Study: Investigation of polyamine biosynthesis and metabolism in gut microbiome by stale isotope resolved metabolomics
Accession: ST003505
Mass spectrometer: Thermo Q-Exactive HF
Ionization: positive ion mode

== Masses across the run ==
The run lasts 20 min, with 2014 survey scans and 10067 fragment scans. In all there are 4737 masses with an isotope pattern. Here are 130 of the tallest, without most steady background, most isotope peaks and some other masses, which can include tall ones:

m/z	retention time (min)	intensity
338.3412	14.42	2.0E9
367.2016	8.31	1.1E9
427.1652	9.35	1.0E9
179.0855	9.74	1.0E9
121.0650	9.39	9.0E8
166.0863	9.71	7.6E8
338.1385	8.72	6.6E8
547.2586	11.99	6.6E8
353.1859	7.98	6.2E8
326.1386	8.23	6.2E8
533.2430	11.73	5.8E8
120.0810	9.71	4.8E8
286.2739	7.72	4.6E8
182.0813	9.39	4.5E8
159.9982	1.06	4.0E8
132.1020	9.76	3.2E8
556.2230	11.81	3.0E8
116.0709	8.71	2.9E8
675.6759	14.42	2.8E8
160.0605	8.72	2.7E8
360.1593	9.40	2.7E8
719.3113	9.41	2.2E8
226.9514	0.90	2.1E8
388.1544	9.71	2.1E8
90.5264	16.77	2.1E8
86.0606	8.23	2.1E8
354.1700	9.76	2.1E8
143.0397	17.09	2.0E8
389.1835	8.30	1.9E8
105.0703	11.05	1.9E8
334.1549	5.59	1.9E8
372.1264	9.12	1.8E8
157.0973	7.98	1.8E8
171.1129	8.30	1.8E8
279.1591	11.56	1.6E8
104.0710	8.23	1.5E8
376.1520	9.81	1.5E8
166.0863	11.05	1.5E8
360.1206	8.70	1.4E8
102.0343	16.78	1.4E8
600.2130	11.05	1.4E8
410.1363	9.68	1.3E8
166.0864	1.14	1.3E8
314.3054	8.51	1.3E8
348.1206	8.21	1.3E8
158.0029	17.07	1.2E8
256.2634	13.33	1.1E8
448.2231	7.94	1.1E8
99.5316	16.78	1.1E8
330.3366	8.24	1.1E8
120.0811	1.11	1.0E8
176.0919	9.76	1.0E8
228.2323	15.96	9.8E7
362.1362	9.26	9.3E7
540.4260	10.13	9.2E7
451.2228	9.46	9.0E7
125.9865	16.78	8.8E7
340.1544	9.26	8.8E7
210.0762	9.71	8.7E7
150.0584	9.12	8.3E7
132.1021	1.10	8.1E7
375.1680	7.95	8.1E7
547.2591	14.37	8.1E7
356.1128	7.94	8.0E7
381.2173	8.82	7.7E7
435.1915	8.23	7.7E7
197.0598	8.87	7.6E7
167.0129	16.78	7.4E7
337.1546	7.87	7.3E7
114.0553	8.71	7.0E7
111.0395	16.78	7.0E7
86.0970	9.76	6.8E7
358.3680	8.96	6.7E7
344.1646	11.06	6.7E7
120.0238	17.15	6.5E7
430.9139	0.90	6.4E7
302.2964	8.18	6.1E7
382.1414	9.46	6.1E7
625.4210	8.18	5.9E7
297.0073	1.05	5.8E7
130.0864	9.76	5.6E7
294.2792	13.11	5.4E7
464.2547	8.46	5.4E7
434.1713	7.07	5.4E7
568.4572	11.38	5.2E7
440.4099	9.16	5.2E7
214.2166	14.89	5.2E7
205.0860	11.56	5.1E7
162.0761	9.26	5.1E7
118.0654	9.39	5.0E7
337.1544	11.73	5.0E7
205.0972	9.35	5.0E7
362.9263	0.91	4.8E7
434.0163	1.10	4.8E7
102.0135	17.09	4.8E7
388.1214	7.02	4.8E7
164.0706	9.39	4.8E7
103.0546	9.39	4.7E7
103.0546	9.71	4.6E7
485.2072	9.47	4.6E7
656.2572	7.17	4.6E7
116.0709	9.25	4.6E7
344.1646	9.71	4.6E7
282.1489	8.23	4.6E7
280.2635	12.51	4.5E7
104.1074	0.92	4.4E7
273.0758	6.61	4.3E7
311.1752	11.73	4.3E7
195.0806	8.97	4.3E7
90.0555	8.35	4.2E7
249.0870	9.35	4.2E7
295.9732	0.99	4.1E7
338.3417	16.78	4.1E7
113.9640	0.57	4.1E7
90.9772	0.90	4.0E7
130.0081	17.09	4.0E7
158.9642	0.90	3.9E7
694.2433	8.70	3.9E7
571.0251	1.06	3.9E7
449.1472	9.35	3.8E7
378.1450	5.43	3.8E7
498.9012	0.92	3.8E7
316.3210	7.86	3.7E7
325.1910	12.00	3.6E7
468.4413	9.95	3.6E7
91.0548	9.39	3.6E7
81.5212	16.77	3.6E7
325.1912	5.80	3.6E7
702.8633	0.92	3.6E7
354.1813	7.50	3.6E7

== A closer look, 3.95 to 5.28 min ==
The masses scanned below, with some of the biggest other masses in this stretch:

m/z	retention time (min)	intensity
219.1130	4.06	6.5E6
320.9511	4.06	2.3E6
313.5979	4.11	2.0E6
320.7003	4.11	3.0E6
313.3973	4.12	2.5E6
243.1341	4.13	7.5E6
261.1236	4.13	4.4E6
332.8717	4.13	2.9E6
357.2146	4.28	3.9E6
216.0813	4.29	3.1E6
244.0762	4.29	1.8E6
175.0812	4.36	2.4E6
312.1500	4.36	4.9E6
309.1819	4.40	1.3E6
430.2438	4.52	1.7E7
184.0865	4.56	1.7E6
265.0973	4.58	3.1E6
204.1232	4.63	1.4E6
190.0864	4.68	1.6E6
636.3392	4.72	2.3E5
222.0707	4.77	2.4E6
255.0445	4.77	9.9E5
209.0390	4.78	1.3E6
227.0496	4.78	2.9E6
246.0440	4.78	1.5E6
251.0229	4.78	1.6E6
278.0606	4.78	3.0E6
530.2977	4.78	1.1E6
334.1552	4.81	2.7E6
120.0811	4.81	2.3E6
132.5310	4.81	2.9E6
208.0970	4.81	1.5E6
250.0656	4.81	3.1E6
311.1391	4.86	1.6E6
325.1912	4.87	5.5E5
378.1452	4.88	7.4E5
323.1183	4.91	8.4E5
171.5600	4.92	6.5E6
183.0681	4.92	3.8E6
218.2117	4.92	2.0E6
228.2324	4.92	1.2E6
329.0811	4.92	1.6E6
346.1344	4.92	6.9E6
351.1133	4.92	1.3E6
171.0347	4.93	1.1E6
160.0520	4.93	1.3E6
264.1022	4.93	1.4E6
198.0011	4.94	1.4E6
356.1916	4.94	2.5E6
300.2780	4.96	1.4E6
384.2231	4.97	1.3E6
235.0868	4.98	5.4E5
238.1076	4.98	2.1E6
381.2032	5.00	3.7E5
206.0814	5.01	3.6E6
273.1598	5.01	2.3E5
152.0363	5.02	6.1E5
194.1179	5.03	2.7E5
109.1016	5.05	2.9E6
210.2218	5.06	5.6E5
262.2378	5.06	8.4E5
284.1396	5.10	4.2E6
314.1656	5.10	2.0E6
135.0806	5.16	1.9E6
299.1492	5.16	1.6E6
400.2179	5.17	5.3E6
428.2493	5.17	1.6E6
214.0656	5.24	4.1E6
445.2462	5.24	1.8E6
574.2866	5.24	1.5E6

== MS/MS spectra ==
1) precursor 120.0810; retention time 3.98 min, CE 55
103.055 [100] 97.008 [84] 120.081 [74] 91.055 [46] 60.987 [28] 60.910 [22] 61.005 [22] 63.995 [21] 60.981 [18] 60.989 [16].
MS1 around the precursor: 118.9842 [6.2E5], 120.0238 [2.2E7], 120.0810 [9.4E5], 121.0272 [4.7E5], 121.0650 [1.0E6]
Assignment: Losses from the precursor: NH3 to 103.055. The ion is C8H10N+. Possibly formed in the source. The spectrum may be mixed.

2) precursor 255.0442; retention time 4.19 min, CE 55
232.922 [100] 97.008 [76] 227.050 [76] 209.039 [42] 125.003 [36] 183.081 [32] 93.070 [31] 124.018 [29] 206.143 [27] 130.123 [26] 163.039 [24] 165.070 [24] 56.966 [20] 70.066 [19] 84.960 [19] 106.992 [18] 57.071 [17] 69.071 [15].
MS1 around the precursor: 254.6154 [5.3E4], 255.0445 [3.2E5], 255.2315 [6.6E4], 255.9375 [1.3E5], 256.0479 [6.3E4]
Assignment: Losses from the precursor: CO to 227.050, CH2O2 to 209.039. Fragments with one fitting formula: 93.070 C7H9+, 70.066 C4H8N+, 69.071 C5H9+, 57.071 C4H9+. Possible markers: 70.066 (proline immonium).

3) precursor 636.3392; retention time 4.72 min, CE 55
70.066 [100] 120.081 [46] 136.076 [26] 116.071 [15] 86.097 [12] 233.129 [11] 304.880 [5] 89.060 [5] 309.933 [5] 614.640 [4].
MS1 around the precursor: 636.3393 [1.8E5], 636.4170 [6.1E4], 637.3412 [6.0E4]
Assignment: Fragments with one fitting formula: 120.081 C8H10N+, 116.071 C5H10NO2+, 86.097 C5H12N+, 70.066 C4H8N+. Possible markers: 120.081 (phenylalanine immonium), 70.066 (proline immonium).

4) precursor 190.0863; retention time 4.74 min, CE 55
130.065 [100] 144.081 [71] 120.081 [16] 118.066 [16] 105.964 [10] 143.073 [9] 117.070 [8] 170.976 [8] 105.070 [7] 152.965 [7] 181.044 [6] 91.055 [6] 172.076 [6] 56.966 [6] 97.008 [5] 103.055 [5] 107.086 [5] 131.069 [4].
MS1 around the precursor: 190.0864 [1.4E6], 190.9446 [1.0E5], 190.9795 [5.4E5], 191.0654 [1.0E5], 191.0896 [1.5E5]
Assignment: Ion C11H12NO2+, likely [M+H]+ of C11H11NO2; structure open.
Ranked candidates for C11H11NO2 [M+H]+:
  2-hydroxy-3-(1H-indol-3-yl)propanal, O=CC(O)Cc1c[nH]c2ccccc12 15%
  something else 85%

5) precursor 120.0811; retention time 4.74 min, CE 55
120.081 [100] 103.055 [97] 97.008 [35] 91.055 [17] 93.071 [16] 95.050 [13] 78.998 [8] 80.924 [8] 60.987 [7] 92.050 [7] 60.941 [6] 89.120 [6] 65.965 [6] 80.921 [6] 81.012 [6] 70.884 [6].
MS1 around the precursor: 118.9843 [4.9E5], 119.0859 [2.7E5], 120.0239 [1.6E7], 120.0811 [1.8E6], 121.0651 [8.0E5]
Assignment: The ion is C8H10N+. Possibly formed in the source.

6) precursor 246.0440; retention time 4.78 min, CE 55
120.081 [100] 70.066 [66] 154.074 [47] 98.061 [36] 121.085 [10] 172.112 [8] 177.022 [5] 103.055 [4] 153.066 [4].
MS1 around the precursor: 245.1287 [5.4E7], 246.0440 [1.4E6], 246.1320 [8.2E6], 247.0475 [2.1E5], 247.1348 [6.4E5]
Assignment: Fragments with one fitting formula: 120.081 C8H10N+, 98.061 C5H8NO+, 70.066 C4H8N+. Possible markers: 120.081 (phenylalanine immonium), 70.066 (proline immonium). The spectrum may be mixed.

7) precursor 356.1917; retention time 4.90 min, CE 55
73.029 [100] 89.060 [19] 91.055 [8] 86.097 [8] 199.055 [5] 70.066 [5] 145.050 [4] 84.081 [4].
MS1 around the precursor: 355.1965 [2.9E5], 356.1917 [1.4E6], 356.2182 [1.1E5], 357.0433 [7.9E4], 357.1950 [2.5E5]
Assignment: Fragments: 145.050 C6H9O4+, 91.055 C7H7+, 89.060 C4H9O2+, 73.029 C3H5O2+. Best ion formula, uncertain: C14H30NO9+.
Ranked candidates for C14H26O9 [M+NH4]+:
  O=C(O)CCOCCOCCOCCOCCOCCC(=O)O 24%
  O=C(O)CCC(=O)OCCOCCOCCOCCOCCO 11%
  something else 65%

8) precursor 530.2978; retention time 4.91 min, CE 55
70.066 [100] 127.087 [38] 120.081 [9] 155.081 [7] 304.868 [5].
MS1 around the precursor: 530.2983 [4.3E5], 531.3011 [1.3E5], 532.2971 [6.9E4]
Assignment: Ion C27H40N5O6+, likely [M+H]+ of C27H39N5O6; structure open. Class: Polypeptides.
Ranked candidates for C27H39N5O6 [M+H]+:
  CC(C)CC(NC(=O)C1CCCN1C(=O)C(Cc1ccccc1)NC(=O)C1CCCN1C(=O)CN)C(=O)O 26%
  CCC(C)C(NC(=O)C1CCCN1C(=O)C(Cc1ccccc1)NC(=O)C1CCCN1C(=O)CN)C(=O)O 21%
  something else 53%

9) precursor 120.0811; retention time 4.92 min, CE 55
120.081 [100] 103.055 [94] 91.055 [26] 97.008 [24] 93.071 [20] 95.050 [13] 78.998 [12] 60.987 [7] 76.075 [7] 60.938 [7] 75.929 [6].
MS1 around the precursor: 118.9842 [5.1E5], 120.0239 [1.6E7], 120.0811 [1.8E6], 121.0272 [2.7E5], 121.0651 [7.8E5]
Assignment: Fragments: 103.055 C8H7+, 93.071 C7H9+, 91.055 C7H7+. The ion is C8H10N+. Possibly formed in the source.

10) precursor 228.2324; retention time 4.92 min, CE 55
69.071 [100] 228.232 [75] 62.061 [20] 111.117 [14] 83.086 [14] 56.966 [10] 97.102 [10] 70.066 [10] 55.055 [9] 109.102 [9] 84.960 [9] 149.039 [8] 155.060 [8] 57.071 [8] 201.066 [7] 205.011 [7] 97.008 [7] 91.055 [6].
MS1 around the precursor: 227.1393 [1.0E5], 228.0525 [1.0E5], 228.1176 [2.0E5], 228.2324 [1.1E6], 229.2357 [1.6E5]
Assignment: Assigned product ions: 111.117 C8H15+, 69.071 C5H9+, 62.061 C2H8NO+. Best ion formula, uncertain: C14H30NO+.
Ranked candidates for C14H29NO [M+H]+:
  Tetradecanamide, CCCCCCCCCCCCCC(N)=O 10%
  1-[1-(2-methylcycloheptyl)butylamino]ethanol, CCCC(NC(C)O)C1CCCCCC1C 5%
  something else 85%

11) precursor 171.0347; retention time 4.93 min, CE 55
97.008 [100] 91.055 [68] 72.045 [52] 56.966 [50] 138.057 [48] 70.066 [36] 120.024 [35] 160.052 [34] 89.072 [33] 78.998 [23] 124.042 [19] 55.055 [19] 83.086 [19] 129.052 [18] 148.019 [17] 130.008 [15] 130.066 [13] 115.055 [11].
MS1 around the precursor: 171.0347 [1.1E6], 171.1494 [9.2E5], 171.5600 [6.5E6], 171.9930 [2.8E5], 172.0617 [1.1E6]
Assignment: Fragments with one fitting formula: 91.055 C7H7+. Possible markers: 91.055 (benzyl or tropylium). The spectrum may be mixed.

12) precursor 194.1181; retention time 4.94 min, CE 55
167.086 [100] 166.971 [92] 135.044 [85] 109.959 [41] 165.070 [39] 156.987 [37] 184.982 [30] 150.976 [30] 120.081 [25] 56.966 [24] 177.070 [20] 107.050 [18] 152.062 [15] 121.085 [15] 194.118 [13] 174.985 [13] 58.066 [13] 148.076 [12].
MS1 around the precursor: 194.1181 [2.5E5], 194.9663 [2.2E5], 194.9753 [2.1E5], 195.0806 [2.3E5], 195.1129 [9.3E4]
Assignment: Losses from the precursor: C2H6O to 148.076, C3H9N to 135.044. Best ion formula, uncertain: C11H16NO2+. The call may need more than this one scan. Much of the strong signal is not assigned to this ion.

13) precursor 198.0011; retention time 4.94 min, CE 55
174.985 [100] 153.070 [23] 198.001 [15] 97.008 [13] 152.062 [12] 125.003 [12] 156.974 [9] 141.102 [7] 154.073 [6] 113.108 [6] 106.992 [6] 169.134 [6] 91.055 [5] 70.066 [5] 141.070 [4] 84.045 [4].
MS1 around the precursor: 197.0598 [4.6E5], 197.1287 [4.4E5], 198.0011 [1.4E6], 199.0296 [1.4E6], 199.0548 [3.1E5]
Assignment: Probably not a sample metabolite as such: calcium adduct ion, CaC5H8N3OS+.

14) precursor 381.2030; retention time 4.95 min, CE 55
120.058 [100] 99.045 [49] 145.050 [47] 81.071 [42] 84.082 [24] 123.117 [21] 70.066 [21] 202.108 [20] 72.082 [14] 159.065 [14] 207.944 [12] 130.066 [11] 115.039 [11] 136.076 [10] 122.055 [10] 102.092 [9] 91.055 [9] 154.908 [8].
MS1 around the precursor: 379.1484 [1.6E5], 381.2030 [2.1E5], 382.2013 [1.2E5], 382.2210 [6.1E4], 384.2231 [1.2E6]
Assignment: Fragments with one fitting formula: 123.117 C9H15+, 99.045 C5H7O2+, 84.082 C5H10N+, 81.071 C6H9+, 70.066 C4H8N+. Possible markers: 84.082 (lysine or pipecolate immonium), 70.066 (proline immonium).

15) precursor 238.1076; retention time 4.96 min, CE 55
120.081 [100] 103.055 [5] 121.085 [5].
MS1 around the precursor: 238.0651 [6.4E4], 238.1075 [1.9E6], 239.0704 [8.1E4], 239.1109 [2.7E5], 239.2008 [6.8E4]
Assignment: The ion is C12H16NO4+. Class: Carboxylic acids and derivatives.

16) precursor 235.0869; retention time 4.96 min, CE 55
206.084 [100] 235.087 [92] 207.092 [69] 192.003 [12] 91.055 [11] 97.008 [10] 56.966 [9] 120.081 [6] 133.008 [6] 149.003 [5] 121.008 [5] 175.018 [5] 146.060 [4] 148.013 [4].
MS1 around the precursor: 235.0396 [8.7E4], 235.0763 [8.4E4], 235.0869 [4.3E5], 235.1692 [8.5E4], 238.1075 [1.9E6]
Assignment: Fragments: 207.092 C14H11N2+, 146.060 C9H8NO+, 91.055 C7H7+. Ion C15H11N2O+, likely [M+H]+ of C15H10N2O; structure open.

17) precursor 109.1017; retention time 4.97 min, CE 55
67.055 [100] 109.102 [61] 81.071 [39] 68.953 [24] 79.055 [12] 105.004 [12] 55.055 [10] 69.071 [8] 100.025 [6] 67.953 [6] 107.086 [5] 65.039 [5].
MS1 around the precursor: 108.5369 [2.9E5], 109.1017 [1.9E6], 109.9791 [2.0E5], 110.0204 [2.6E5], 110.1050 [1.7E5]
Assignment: The ion is C8H13+.

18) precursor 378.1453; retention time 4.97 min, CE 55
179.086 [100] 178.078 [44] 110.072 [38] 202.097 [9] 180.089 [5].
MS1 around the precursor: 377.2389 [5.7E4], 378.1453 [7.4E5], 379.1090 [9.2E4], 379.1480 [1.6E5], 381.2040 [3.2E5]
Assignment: Ion C21H20N3O4+, likely [M+H]+ of C21H19N3O4; structure open.
Ranked candidates for C21H19N3O4 [M+H]+:
  O=C(NC(Cc1cnc[nH]1)C(=O)O)OCC1c2ccccc2-c2ccccc21 55%
  NC(Cc1cnc[nH]1)(C(=O)O)C(=O)OCC1c2ccccc2-c2ccccc21 4%
  O=C(NC(Cc1ccn[nH]1)C(=O)O)OCC1c2ccccc2-c2ccccc21 4%
  O=C(NC(Cn1cccn1)C(=O)O)OCC1c2ccccc2-c2ccccc21 3%
  something else 34%

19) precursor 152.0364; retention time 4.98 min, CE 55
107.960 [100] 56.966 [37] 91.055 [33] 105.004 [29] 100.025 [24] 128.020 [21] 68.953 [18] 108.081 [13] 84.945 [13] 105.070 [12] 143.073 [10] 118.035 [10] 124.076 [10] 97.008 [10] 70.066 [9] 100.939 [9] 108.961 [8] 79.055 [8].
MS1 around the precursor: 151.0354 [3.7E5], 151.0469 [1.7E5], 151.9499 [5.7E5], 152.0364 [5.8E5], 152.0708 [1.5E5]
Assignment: Fragments with one fitting formula: 70.066 C4H8N+. The spectrum may be mixed.

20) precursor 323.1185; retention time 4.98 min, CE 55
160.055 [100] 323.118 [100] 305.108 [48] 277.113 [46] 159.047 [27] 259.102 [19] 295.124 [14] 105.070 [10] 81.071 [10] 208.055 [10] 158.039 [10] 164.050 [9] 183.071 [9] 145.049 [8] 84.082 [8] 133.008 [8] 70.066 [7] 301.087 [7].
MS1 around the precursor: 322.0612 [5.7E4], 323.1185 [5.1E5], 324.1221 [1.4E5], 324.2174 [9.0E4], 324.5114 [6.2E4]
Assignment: Losses from the precursor: H2O to 305.108, CO to 295.124, CH2O2 to 277.113. Fragments with one fitting formula: 105.070 C8H9+, 84.082 C5H10N+, 81.071 C6H9+, 70.066 C4H8N+.

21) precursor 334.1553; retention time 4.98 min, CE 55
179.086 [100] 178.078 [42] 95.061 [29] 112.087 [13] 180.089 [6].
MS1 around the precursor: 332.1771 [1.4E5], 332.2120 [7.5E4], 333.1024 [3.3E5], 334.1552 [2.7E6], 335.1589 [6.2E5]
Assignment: Fragments: 179.086 C14H11+, 112.087 C5H10N3+, 95.061 C5H7N2+. Ion C20H20N3O2+, likely [M+H]+ of C20H19N3O2; structure open. Class: Fluorenes.

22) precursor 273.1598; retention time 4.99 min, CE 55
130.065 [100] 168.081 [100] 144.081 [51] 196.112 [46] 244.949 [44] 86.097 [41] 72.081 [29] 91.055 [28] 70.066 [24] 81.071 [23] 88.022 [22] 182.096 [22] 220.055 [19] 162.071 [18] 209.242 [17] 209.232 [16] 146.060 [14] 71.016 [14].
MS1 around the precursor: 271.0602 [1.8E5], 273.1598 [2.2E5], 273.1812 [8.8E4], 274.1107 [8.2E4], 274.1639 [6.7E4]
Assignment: Losses from the precursor: C3H9NO2 to 182.096. Fragment formulas: 196.112 C14H14N+, 168.081 C12H10N+, 144.081 C10H10N+, 130.065 C9H8N+, 86.097 C5H12N+, 72.081 C4H10N+. Best ion formula, uncertain: C16H21N2O2+.
Ranked candidates for C16H20N2O2 [M+H]+:
  CC(C)=CCc1cccc2[nH]cc(CC(N)C(=O)O)c12 19%
  CCCC1NC(C(=O)OC)Cc2c1[nH]c1ccccc21 3%
  something else 78%

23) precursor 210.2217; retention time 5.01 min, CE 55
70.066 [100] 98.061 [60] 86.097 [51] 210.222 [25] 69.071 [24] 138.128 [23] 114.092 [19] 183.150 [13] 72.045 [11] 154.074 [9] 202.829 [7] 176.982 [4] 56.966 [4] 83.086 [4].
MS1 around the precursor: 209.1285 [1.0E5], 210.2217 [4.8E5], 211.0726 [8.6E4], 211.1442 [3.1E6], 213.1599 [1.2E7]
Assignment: Fragments: 138.128 C9H16N+, 86.097 C5H12N+, 83.086 C6H11+, 70.066 C4H8N+, 69.071 C5H9+. Ion C14H28N+, likely [M+H]+ of C14H27N; structure open.

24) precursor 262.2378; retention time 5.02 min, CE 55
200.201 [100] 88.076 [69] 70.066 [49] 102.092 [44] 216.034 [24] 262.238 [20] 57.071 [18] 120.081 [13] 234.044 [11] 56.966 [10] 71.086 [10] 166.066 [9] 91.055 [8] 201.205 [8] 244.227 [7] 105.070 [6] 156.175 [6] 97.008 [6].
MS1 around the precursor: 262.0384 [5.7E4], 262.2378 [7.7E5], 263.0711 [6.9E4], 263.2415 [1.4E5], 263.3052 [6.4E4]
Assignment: Tentatively 2-[2-(2-hydroxyethoxy)ethyl-octylamino]ethanol, CCCCCCCCN(CCO)CCOCCO (C14H31NO3, [M+H]+). Class: Organonitrogen compounds.
Ranked candidates for C14H31NO3 [M+H]+:
  2-[2-(2-hydroxyethoxy)ethyl-octylamino]ethanol, CCCCCCCCN(CCO)CCOCCO 67%
  something else 33%

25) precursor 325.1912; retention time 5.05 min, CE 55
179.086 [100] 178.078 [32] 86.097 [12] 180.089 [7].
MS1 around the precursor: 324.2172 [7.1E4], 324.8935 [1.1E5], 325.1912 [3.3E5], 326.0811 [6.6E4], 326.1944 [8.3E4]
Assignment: The ion is C20H25N2O2+. Class: Fluorenes.

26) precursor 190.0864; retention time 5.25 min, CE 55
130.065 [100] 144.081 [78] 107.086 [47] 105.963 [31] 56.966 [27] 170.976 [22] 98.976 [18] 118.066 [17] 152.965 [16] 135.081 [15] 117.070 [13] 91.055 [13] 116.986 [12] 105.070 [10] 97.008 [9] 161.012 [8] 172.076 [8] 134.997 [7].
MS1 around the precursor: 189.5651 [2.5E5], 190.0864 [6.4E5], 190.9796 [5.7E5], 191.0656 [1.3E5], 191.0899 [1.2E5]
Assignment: Ion C11H12NO2+, likely [M+H]+ of C11H11NO2; structure open.
Ranked candidates for C11H11NO2 [M+H]+:
  2-hydroxy-3-(1H-indol-3-yl)propanal, O=CC(O)Cc1c[nH]c2ccccc12 15%
  something else 85%

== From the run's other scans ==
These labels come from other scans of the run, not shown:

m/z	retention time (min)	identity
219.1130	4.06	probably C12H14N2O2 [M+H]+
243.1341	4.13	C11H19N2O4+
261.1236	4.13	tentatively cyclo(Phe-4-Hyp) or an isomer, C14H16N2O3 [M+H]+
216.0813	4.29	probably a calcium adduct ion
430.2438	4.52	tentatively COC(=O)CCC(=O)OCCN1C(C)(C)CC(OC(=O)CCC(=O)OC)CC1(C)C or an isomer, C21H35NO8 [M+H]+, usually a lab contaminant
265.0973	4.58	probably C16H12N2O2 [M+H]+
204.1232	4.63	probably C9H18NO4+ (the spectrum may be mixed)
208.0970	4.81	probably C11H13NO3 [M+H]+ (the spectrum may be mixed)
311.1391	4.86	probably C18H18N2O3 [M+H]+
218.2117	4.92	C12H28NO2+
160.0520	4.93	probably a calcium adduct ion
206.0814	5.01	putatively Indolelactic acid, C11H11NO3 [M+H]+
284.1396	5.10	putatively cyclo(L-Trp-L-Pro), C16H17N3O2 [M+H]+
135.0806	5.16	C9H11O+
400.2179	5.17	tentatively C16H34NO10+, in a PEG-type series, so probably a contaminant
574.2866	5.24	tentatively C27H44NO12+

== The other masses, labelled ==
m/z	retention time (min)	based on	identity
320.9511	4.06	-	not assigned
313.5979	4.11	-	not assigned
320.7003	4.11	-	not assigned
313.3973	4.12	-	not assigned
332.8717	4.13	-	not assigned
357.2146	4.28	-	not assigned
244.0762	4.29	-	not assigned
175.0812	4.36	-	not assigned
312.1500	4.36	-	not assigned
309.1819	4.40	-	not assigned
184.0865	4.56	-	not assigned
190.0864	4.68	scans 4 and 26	probably C11H11NO2 [M+H]+
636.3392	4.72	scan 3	not assigned
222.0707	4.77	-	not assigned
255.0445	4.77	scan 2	not assigned
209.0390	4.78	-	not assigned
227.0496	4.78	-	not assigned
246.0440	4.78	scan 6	not assigned
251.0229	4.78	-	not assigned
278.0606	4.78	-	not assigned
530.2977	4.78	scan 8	probably C27H39N5O6 [M+H]+
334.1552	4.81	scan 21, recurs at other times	probably C20H19N3O2 [M+H]+ (perhaps background, or a peak's tail)
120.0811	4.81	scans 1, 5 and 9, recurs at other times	probably C8H10N+ (the spectrum may be mixed) (perhaps background, or a peak's tail)
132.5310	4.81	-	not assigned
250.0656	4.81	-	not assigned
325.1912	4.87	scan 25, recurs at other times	C20H25N2O2+ (perhaps background, or a peak's tail)
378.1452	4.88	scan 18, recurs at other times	probably C21H19N3O4 [M+H]+ (perhaps background, or a peak's tail)
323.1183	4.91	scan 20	not assigned
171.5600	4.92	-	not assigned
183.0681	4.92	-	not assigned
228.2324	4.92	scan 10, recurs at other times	tentatively C14H30NO+ (perhaps background, or a peak's tail)
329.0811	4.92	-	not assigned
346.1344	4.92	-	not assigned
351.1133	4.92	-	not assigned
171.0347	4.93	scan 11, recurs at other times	not assigned (perhaps background, or a peak's tail)
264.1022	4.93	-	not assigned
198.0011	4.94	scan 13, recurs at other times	probably a calcium adduct ion (perhaps background, or a peak's tail)
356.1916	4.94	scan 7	tentatively C14H30NO9+, in a PEG-type series, so probably a contaminant
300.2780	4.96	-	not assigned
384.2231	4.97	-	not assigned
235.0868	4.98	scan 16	probably C15H10N2O [M+H]+
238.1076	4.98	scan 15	C12H16NO4+
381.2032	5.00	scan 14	not assigned
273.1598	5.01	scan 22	tentatively C16H21N2O2+
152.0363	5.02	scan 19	not assigned
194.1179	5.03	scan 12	tentatively C11H16NO2+ (the spectrum may be mixed)
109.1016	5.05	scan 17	C8H13+
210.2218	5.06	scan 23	probably C14H27N [M+H]+
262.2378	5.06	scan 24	tentatively 2-[2-(2-hydroxyethoxy)ethyl-octylamino]ethanol, C14H31NO3 [M+H]+, usually a lab contaminant
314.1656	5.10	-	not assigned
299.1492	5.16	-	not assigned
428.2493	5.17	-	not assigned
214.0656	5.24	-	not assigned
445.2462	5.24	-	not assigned